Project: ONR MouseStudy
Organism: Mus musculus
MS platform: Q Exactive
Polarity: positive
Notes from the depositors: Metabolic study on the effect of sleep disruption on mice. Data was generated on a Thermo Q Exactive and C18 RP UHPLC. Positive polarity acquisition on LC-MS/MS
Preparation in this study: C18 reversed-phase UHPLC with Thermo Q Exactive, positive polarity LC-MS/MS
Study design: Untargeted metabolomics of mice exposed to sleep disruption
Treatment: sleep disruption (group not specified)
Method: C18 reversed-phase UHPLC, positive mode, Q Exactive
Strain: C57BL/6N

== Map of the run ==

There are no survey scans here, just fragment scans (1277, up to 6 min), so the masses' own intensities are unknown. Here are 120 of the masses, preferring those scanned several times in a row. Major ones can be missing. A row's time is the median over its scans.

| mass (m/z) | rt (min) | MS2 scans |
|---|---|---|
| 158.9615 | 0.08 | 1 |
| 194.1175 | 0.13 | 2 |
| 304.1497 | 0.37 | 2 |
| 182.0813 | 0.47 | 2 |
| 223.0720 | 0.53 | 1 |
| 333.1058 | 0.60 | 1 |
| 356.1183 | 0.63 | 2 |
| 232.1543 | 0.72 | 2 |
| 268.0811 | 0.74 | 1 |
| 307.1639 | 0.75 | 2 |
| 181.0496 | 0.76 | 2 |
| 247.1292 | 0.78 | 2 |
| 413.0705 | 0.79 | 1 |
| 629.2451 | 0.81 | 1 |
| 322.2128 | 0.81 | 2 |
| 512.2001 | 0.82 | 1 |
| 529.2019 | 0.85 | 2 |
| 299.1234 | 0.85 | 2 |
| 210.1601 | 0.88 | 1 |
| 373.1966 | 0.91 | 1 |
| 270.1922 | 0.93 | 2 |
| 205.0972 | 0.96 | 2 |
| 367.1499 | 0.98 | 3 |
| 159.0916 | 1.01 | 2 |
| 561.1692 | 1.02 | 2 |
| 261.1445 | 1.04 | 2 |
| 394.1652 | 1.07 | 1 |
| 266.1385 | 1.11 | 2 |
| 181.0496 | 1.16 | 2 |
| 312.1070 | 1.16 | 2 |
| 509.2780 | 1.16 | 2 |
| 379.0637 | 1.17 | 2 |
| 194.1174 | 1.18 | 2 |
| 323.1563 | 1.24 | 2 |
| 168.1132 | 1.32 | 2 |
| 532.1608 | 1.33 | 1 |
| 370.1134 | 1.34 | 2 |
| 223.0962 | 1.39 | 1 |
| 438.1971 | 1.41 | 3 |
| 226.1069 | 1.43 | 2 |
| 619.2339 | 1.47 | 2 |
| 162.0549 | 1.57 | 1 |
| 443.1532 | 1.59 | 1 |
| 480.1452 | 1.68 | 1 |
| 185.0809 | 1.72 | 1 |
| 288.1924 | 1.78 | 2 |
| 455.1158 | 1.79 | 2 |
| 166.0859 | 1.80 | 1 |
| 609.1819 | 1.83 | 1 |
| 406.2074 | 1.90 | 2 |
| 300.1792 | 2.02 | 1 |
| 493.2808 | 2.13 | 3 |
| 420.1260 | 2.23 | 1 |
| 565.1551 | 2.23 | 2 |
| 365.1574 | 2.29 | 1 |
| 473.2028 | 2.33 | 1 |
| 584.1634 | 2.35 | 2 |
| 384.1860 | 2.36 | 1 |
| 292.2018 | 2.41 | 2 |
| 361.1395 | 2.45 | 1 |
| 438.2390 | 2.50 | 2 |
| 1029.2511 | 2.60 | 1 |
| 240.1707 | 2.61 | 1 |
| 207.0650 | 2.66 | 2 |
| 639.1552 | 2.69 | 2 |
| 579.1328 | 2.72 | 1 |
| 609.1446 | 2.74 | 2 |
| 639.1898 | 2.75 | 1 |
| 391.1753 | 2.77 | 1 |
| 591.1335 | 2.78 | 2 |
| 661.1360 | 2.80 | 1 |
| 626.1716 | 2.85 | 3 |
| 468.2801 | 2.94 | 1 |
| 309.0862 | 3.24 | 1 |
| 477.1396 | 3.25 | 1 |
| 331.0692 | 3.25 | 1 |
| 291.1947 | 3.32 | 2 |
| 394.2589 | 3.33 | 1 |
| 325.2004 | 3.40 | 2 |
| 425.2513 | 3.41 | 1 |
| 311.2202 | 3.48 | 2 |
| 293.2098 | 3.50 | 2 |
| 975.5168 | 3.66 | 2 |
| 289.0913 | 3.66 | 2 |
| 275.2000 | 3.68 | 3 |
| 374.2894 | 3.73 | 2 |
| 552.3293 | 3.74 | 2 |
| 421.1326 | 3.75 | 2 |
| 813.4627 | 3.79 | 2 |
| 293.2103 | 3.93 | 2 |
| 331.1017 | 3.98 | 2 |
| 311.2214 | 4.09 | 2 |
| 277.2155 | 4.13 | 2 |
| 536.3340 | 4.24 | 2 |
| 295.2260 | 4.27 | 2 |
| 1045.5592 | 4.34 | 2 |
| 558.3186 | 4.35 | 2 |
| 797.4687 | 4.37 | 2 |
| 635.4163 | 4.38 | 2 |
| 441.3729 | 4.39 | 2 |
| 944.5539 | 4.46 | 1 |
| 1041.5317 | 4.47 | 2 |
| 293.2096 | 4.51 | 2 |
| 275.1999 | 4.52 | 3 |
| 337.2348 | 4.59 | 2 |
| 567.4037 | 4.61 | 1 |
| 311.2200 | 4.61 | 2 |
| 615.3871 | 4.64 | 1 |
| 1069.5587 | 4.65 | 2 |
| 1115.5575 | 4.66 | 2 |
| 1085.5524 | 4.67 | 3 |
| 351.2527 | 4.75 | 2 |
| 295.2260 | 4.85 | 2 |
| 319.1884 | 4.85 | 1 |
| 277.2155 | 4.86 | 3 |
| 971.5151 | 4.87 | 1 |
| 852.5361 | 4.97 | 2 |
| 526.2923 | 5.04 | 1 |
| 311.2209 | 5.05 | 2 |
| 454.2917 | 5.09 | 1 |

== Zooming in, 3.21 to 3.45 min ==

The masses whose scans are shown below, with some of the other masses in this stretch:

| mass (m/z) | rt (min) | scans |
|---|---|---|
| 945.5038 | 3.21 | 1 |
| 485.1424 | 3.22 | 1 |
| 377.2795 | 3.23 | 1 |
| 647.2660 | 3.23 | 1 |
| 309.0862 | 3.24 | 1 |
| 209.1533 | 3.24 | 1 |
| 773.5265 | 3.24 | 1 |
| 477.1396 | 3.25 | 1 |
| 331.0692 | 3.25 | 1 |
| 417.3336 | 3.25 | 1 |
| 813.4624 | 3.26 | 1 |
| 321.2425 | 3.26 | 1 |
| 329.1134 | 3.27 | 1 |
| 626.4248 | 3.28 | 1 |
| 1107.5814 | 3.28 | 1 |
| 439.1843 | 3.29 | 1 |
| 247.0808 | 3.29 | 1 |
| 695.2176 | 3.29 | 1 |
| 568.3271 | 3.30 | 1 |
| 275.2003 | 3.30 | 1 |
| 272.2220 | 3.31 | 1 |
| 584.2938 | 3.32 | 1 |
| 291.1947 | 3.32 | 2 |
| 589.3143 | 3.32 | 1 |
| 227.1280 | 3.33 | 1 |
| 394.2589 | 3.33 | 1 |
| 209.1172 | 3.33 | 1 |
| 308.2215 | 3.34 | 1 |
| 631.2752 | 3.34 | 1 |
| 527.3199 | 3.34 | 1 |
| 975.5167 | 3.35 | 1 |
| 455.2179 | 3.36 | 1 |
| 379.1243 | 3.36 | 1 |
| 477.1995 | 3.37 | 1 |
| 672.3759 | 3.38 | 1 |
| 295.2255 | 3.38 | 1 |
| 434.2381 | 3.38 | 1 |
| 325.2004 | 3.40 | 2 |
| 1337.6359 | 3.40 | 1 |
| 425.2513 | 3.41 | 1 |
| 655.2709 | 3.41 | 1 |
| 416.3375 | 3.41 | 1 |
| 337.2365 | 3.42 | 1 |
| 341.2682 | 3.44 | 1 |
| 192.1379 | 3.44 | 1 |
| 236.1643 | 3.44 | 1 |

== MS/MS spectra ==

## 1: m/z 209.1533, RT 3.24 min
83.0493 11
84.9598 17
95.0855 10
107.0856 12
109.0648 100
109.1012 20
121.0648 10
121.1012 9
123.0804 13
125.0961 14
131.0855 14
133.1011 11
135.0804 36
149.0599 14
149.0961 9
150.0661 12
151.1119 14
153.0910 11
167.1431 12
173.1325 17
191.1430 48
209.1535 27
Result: Composition C13H21O2+; not identified further.
Annotated peaks:
209.1535 C13H21O2+ (precursor)
191.1430 C13H19O+
173.1325 C13H17+
167.1431 C11H19O+
153.0910 C9H13O2+
151.1119 C10H15O+
149.0961 C10H13O+
135.0804 C9H11O+
133.1011 C10H13+
131.0855 C10H11+
125.0961 C8H13O+
123.0804 C8H11O+
121.1012 C9H13+
121.0648 C8H9O+
109.1012 C8H13+
109.0648 C7H9O+
107.0856 C8H11+
95.0855 C7H11+
83.0493 C5H7O+

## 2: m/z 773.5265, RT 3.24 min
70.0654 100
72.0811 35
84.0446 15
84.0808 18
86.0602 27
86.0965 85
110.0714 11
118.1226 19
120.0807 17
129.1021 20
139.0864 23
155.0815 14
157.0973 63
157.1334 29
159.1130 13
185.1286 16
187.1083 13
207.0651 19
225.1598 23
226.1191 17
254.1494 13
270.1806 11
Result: Fragments with one fitting formula: 120.0807 C8H10N+, 118.1226 C6H16NO+, 86.0965 C5H12N+, 86.0602 C4H8NO+, 84.0808 C5H10N+, 84.0446 C4H6NO+, 72.0811 C4H10N+, 70.0654 C4H8N+. Commonly read as 120.0807 (phenylalanine immonium), 86.0965 (leucine or isoleucine immonium), 84.0808 (lysine or pipecolate immonium), though other structures fit.

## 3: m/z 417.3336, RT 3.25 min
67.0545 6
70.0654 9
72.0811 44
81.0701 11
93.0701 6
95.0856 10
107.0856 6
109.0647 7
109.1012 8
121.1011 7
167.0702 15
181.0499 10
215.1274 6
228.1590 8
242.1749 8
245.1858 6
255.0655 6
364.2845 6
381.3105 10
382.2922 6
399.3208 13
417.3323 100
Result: Composition C22H45N2O5+; not identified further.
Annotated peaks:
417.3323 C22H45N2O5+ (precursor)
399.3208 C22H43N2O4+
381.3105 C22H41N2O3+
364.2845 C22H38NO3+
245.1858 C12H25N2O3+
242.1749 C13H24NO3+
228.1590 C12H22NO3+
215.1274 C11H19O4+
181.0499 C9H9O4+
167.0702 C9H11O3+
121.1011 C9H13+
109.1012 C8H13+
109.0647 C7H9O+
107.0856 C8H11+
95.0856 C7H11+
93.0701 C7H9+
81.0701 C6H9+
72.0811 C4H10N+
70.0654 C4H8N+
67.0545 C5H7+

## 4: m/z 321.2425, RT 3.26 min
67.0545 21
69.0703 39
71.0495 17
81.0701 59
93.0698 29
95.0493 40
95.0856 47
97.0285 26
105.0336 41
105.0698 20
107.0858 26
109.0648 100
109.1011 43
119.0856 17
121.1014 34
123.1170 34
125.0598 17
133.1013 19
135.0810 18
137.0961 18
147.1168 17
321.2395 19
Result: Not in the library, but it fragments like Walleminone (C=C1CC(O)C(O)C(C)C(=O)CC2C1CC2(C)C) offset by +68.0626 = +C5H8. (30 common, 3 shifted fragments) Ion C20H33O3+, neutral C20H32O3. The formula is firmer than the structure.
Annotated peaks:
321.2395 C20H33O3+ (precursor)
147.1168 C11H15+
137.0961 C9H13O+
133.1013 C10H13+
125.0598 C7H9O2+
123.1170 C9H15+
121.1014 C9H13+
119.0856 C9H11+
109.1011 C8H13+
109.0648 C7H9O+
107.0858 C8H11+
105.0698 C8H9+
95.0856 C7H11+
95.0493 C6H7O+
93.0698 C7H9+
81.0701 C6H9+
69.0703 C5H9+
67.0545 C5H7+

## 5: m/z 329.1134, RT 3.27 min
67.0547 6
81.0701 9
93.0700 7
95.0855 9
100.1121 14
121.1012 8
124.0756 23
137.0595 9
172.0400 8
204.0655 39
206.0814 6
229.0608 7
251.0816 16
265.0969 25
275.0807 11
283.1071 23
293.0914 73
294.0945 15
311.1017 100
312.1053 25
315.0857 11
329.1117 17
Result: C17H17N2O5+; most likely C17H16N2O5 as [M+H]+. No structure assigned.
Annotated peaks:
329.1117 C17H17N2O5+ (precursor)
311.1017 C17H15N2O4+
293.0914 C17H13N2O3+
283.1071 C16H15N2O3+
275.0807 C17H11N2O2+
265.0969 C16H13N2O2+
251.0816 C15H11N2O2+
229.0608 C12H9N2O3+
206.0814 C11H12NO3+
204.0655 C11H10NO3+
172.0400 C10H6NO2+
137.0595 C8H9O2+
124.0756 C7H10NO+
121.1012 C9H13+
95.0855 C7H11+
93.0700 C7H9+
81.0701 C6H9+
67.0547 C5H7+

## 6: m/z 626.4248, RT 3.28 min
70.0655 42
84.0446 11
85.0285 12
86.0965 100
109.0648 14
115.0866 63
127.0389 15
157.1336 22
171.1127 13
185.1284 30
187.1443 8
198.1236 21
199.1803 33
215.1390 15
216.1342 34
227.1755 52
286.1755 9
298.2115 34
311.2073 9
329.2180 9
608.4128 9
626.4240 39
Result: C30H56N7O7+; most likely C30H55N7O7 as [M+H]+. No structure assigned.
Annotated peaks:
626.4240 C30H56N7O7+ (precursor)
608.4128 C30H54N7O6+
329.2180 C15H29N4O4+
298.2115 C15H28N3O3+
286.1755 C13H24N3O4+
227.1755 C12H23N2O2+
216.1342 C9H18N3O3+
215.1390 C10H19N2O3+
199.1803 C11H23N2O+
198.1236 C9H16N3O2+
187.1443 C9H19N2O2+
185.1284 C9H17N2O2+
171.1127 C8H15N2O2+
157.1336 C8H17N2O+
127.0389 C6H7O3+
115.0866 C5H11N2O+
109.0648 C7H9O+
86.0965 C5H12N+
85.0285 C4H5O2+
84.0446 C4H6NO+
70.0655 C4H8N+

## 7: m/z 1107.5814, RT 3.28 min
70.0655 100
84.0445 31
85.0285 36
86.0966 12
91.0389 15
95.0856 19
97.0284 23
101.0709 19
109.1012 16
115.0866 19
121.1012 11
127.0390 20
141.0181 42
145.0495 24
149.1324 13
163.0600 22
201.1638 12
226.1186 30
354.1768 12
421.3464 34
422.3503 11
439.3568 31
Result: Fragments with one fitting formula: 149.1324 C11H17+, 121.1012 C9H13+, 115.0866 C5H11N2O+, 109.1012 C8H13+, 101.0709 C4H9N2O+, 95.0856 C7H11+, 91.0389 C3H7O3+, 86.0966 C5H12N+, 85.0285 C4H5O2+, 84.0445 C4H6NO+, 70.0655 C4H8N+. Commonly read as 84.0445 (glutamate or glutamine fragment), 70.0655 (proline immonium), though other structures fit.

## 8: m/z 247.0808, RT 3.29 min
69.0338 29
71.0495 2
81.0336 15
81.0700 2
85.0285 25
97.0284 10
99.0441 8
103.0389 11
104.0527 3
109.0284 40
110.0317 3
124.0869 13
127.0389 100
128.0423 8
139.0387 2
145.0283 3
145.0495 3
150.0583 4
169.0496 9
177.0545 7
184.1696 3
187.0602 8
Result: Composition C10H15O7+; not identified further.
Annotated peaks:
187.0602 C8H11O5+
169.0496 C8H9O4+
127.0389 C6H7O3+
109.0284 C6H5O2+
103.0389 C4H7O3+
99.0441 C5H7O2+
97.0284 C5H5O2+
85.0285 C4H5O2+
81.0336 C5H5O+
69.0338 C4H5O+
Possible structures (probability):
CC(=O)OC1C2COC(O2)C(OC(C)=O)C1O as [M+H]+ 9%
cellulose acetate, CC(=O)OCC1OC(O)C(OC(C)=O)C(O)C1O as [M+H-H2O]+ 5%
CC(=O)OC1C2OCC(O2)C(O)C1OC(C)=O as [M+H]+ 4%
CC(=O)OCC1OC(O)(COC(C)=O)C(O)C1O as [M+H-H2O]+ 4%
other 78%

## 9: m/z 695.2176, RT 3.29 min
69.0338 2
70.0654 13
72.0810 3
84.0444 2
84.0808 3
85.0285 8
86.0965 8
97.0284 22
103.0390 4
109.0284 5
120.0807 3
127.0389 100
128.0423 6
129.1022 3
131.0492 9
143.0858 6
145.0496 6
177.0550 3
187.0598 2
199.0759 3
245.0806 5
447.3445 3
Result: Fragments with one fitting formula: 143.0858 C11H11+, 86.0965 C5H12N+, 85.0285 C4H5O2+, 70.0654 C4H8N+.

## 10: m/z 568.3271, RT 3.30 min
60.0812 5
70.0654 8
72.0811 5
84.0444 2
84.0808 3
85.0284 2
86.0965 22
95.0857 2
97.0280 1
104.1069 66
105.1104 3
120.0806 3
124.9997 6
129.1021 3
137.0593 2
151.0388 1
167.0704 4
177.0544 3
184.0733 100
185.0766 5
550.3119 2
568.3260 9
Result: A weak lead: PC 18:1;O2, C26H50NO10P, [M+H]+.
Annotated peaks:
568.3260 C26H51NO10P+ (precursor)
184.0733 C5H15NO4P+
124.9997 C2H6O4P+
104.1069 C5H14NO+
86.0965 C5H12N+
72.0811 C4H10N+
70.0654 C4H8N+
60.0812 C3H10N+

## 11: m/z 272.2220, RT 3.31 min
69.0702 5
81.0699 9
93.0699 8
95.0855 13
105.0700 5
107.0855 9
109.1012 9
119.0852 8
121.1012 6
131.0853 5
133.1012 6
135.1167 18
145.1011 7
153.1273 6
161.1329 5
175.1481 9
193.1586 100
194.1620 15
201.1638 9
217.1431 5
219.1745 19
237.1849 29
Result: C15H30NO3+; most likely C15H26O3 as [M+NH4]+. No structure assigned.
Annotated peaks:
237.1849 C15H25O2+
219.1745 C15H23O+
201.1638 C15H21+
193.1586 C13H21O+
175.1481 C13H19+
161.1329 C12H17+
153.1273 C10H17O+
145.1011 C11H13+
135.1167 C10H15+
133.1012 C10H13+
131.0853 C10H11+
121.1012 C9H13+
119.0852 C9H11+
109.1012 C8H13+
107.0855 C8H11+
105.0700 C8H9+
95.0855 C7H11+
93.0699 C7H9+
81.0699 C6H9+
69.0702 C5H9+

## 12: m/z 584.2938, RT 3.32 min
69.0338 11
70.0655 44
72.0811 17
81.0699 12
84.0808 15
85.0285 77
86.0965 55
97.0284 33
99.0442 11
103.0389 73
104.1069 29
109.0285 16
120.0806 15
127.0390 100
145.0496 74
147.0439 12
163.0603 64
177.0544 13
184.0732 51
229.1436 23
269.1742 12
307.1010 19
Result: Fragments with one fitting formula: 120.0806 C8H10N+, 104.1069 C5H14NO+, 103.0389 C4H7O3+, 86.0965 C5H12N+, 85.0285 C4H5O2+, 84.0808 C5H10N+, 81.0699 C6H9+, 72.0811 C4H10N+, 70.0655 C4H8N+, 69.0338 C4H5O+. Commonly read as 120.0806 (phenylalanine immonium), 104.1069 (choline), 84.0808 (lysine or pipecolate immonium), though other structures fit.

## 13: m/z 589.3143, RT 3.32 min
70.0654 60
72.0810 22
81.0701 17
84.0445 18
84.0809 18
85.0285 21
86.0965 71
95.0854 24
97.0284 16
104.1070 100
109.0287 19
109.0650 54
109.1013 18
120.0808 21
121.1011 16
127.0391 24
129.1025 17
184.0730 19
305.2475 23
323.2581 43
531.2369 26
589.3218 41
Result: Fragments with one fitting formula: 129.1025 C6H13N2O+, 121.1011 C9H13+, 120.0808 C8H10N+, 109.1013 C8H13+, 109.0650 C7H9O+, 109.0287 C6H5O2+, 104.1070 C5H14NO+, 95.0854 C7H11+, 86.0965 C5H12N+, 85.0285 C4H5O2+, 84.0809 C5H10N+, 84.0445 C4H6NO+, 81.0701 C6H9+, 72.0810 C4H10N+, 70.0654 C4H8N+. Commonly read as 120.0808 (phenylalanine immonium), 104.1070 (choline), 84.0809 (lysine or pipecolate immonium), though other structures fit.

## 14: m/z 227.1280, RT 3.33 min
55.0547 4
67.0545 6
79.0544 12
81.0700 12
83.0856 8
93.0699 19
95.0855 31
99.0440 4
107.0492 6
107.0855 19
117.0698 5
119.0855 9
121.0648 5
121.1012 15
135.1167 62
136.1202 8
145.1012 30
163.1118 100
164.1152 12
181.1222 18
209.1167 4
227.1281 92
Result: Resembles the [M+H]+ spectrum of Dodecanedioic acid (O=C(O)CCCCCCCCCCC(=O)O, m/z 231.1591); the precursor differs by -H4. (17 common, 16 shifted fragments) So [M+H]+ of C12H18O4. The scaffold is a hypothesis.
Annotated peaks:
227.1281 C12H19O4+ (precursor)
209.1167 C12H17O3+
181.1222 C11H17O2+
163.1118 C11H15O+
145.1012 C11H13+
135.1167 C10H15+
121.1012 C9H13+
121.0648 C8H9O+
119.0855 C9H11+
117.0698 C9H9+
107.0855 C8H11+
107.0492 C7H7O+
95.0855 C7H11+
93.0699 C7H9+
83.0856 C6H11+
81.0700 C6H9+
79.0544 C6H7+
67.0545 C5H7+
55.0547 C4H7+

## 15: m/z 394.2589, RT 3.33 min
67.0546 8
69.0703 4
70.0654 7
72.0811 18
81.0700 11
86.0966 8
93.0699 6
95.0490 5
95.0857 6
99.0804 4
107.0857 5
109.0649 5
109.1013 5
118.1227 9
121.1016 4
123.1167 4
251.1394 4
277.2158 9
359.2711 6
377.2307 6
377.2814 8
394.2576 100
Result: Tentative composition C22H36NO5+.
Annotated peaks:
394.2576 C22H36NO5+ (precursor)
377.2307 C22H33O5+
277.2158 C18H29O2+
123.1167 C9H15+
121.1016 C9H13+
118.1227 C6H16NO+
109.1013 C8H13+
109.0649 C7H9O+
107.0857 C8H11+
99.0804 C6H11O+
95.0857 C7H11+
95.0490 C6H7O+
93.0699 C7H9+
86.0966 C5H12N+
81.0700 C6H9+
72.0811 C4H10N+
70.0654 C4H8N+
69.0703 C5H9+
67.0546 C5H7+

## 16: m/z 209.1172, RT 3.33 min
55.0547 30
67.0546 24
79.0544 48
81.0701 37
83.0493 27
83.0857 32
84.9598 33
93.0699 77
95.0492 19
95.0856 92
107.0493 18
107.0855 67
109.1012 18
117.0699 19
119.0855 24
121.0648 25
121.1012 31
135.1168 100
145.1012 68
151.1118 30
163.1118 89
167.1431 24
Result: Elutes with scan 14, and together they fit one molecule, C12H18O4, as [M+H]+ there and [M+H-H2O]+ here. That would make the ion C12H17O3+.
Annotated peaks:
163.1118 C11H15O+
145.1012 C11H13+
135.1168 C10H15+
121.1012 C9H13+
121.0648 C8H9O+
119.0855 C9H11+
117.0699 C9H9+
109.1012 C8H13+
107.0855 C8H11+
107.0493 C7H7O+
95.0856 C7H11+
95.0492 C6H7O+
93.0699 C7H9+
83.0493 C5H7O+
81.0701 C6H9+
79.0544 C6H7+
67.0546 C5H7+
55.0547 C4H7+

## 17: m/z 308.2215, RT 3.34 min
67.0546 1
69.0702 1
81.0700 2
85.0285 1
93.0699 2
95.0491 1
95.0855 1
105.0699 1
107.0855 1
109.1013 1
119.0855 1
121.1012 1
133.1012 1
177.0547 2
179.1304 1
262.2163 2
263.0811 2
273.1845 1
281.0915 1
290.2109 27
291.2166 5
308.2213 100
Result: Composition C18H30NO3+; not identified further.
Annotated peaks:
308.2213 C18H30NO3+ (precursor)
290.2109 C18H28NO2+
273.1845 C18H25O2+
262.2163 C17H28NO+
107.0855 C8H11+
95.0855 C7H11+
95.0491 C6H7O+
93.0699 C7H9+
81.0700 C6H9+

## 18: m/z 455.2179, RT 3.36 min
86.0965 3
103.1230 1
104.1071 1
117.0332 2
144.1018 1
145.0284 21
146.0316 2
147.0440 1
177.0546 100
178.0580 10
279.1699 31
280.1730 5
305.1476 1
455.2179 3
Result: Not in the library, but it fragments like Diferuloyl putrescine (COc1cc(C=CC(=O)NCCCCNC(=O)C=Cc2ccc(O)c(OC)c2)ccc1O) offset by +14.0157 = +CH2. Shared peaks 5, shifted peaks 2. That gives C25H30N2O6 ([M+H]+). Likely change: one more CH2 (methylated form or homolog). The formula is firmer than the structure.
Annotated peaks:
455.2179 C25H31N2O6+ (precursor)
279.1699 C15H23N2O3+
177.0546 C10H9O3+
145.0284 C9H5O2+
117.0332 C8H5O+

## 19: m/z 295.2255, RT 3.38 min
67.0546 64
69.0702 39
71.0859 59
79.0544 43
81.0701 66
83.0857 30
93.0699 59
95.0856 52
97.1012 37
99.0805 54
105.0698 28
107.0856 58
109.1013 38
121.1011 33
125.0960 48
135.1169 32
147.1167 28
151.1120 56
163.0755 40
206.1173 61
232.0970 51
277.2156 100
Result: Composition C18H31O3+; not identified further.
Annotated peaks:
277.2156 C18H29O2+
151.1120 C10H15O+
147.1167 C11H15+
135.1169 C10H15+
125.0960 C8H13O+
121.1011 C9H13+
109.1013 C8H13+
107.0856 C8H11+
105.0698 C8H9+
99.0805 C6H11O+
97.1012 C7H13+
95.0856 C7H11+
93.0699 C7H9+
83.0857 C6H11+
81.0701 C6H9+
79.0544 C6H7+
71.0859 C5H11+
69.0702 C5H9+
67.0546 C5H7+

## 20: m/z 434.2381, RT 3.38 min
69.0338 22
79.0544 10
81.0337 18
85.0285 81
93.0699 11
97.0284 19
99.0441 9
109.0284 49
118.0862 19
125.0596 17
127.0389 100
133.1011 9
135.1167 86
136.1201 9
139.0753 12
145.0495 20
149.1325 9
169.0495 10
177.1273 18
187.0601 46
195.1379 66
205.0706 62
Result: C20H36NO9+; most likely C20H32O9 as [M+NH4]+. No structure assigned.
Annotated peaks:
205.0706 C8H13O6+
195.1379 C12H19O2+
187.0601 C8H11O5+
177.1273 C12H17O+
169.0495 C8H9O4+
149.1325 C11H17+
145.0495 C6H9O4+
139.0753 C8H11O2+
135.1167 C10H15+
133.1011 C10H13+
127.0389 C6H7O3+
125.0596 C7H9O2+
109.0284 C6H5O2+
99.0441 C5H7O2+
97.0284 C5H5O2+
93.0699 C7H9+
85.0285 C4H5O2+
81.0337 C5H5O+
79.0544 C6H7+
69.0338 C4H5O+

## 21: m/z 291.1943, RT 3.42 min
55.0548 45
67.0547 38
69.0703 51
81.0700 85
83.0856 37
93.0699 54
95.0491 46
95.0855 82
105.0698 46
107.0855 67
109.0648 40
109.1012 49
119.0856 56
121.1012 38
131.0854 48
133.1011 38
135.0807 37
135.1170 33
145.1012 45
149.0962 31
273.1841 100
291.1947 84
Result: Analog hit: FA 18:2;O3 | [M+H-2H2O]+ | delta -2.0157 | -H2. (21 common, 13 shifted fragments) Ion formula C18H27O3+. The scaffold is a hypothesis.
Annotated peaks:
291.1947 C18H27O3+ (precursor)
273.1841 C18H25O2+
149.0962 C10H13O+
145.1012 C11H13+
135.1170 C10H15+
135.0807 C9H11O+
133.1011 C10H13+
131.0854 C10H11+
121.1012 C9H13+
119.0856 C9H11+
109.1012 C8H13+
109.0648 C7H9O+
107.0855 C8H11+
105.0698 C8H9+
95.0855 C7H11+
95.0491 C6H7O+
93.0699 C7H9+
83.0856 C6H11+
81.0700 C6H9+
69.0703 C5H9+
67.0547 C5H7+
55.0548 C4H7+

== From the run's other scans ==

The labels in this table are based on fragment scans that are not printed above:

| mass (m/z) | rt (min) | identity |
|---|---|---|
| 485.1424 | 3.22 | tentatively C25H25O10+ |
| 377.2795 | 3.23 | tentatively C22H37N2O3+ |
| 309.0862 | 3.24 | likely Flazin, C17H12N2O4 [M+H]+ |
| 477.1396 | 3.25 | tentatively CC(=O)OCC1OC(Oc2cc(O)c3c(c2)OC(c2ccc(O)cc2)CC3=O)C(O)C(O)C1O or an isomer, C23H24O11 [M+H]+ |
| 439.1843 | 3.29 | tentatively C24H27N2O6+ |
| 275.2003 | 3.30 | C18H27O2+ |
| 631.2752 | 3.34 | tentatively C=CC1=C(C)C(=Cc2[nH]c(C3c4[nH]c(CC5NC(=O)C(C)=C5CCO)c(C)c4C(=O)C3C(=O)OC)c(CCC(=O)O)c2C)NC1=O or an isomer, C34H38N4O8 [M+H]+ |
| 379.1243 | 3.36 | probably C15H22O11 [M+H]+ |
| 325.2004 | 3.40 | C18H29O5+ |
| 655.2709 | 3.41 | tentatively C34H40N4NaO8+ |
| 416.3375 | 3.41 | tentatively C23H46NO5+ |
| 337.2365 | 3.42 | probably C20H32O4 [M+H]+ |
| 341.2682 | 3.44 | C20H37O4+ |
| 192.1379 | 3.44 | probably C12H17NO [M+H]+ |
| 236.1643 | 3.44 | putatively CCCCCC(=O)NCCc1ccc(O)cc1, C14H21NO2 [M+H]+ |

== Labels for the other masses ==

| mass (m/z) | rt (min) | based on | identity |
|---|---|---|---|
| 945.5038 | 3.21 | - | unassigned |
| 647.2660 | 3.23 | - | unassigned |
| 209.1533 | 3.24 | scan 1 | C13H21O2+ |
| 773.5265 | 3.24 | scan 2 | unassigned |
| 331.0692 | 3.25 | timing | probably [M+Na]+ of the molecule that gives 309.0862 (likely Flazin) |
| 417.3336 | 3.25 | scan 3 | C22H45N2O5+ |
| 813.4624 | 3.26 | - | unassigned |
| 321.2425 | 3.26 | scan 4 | C20H33O3+ |
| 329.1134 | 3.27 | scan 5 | probably C17H16N2O5 [M+H]+ |
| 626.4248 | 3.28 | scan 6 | probably C30H55N7O7 [M+H]+ |
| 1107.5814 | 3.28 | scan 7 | unassigned |
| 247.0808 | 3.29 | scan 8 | C10H15O7+ |
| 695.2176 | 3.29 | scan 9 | unassigned |
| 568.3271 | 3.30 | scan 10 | tentatively PC 18:1;O2, C26H50NO10P [M+H]+ |
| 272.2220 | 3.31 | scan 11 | probably C15H26O3 [M+NH4]+ |
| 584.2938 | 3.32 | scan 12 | unassigned |
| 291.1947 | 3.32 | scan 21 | C18H27O3+ |
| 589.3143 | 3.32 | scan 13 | unassigned |
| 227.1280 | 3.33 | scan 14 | probably C12H18O4 [M+H]+ |
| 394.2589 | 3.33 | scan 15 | tentatively C22H36NO5+ |
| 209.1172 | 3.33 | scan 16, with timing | probably [M+H-H2O]+ of the molecule that gives 227.1280 (C12H18O4) |
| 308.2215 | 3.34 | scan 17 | C18H30NO3+ |
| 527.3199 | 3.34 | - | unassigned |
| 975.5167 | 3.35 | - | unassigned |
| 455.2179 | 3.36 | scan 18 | probably C25H30N2O6 [M+H]+ |
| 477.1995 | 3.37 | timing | probably [M+Na]+ of the molecule that gives 455.2179 (C25H30N2O6) |
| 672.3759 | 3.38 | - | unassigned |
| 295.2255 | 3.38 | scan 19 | C18H31O3+ |
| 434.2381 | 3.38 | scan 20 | probably C20H32O9 [M+NH4]+ |
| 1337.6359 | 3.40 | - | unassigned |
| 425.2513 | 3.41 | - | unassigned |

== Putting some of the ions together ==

- At 3.24 min, 2 masses probably come from one molecule, likely Flazin (C17H12N2O4): 309.0862 [M+H]+ and 331.0692 [M+Na]+.
- At 3.33 min, 2 masses probably come from one molecule, C12H18O4: 227.1280 [M+H]+ and 209.1172 [M+H-H2O]+.
- At 3.36 min, 2 masses probably come from one molecule, C25H30N2O6: 455.2179 [M+H]+ and 477.1995 [M+Na]+.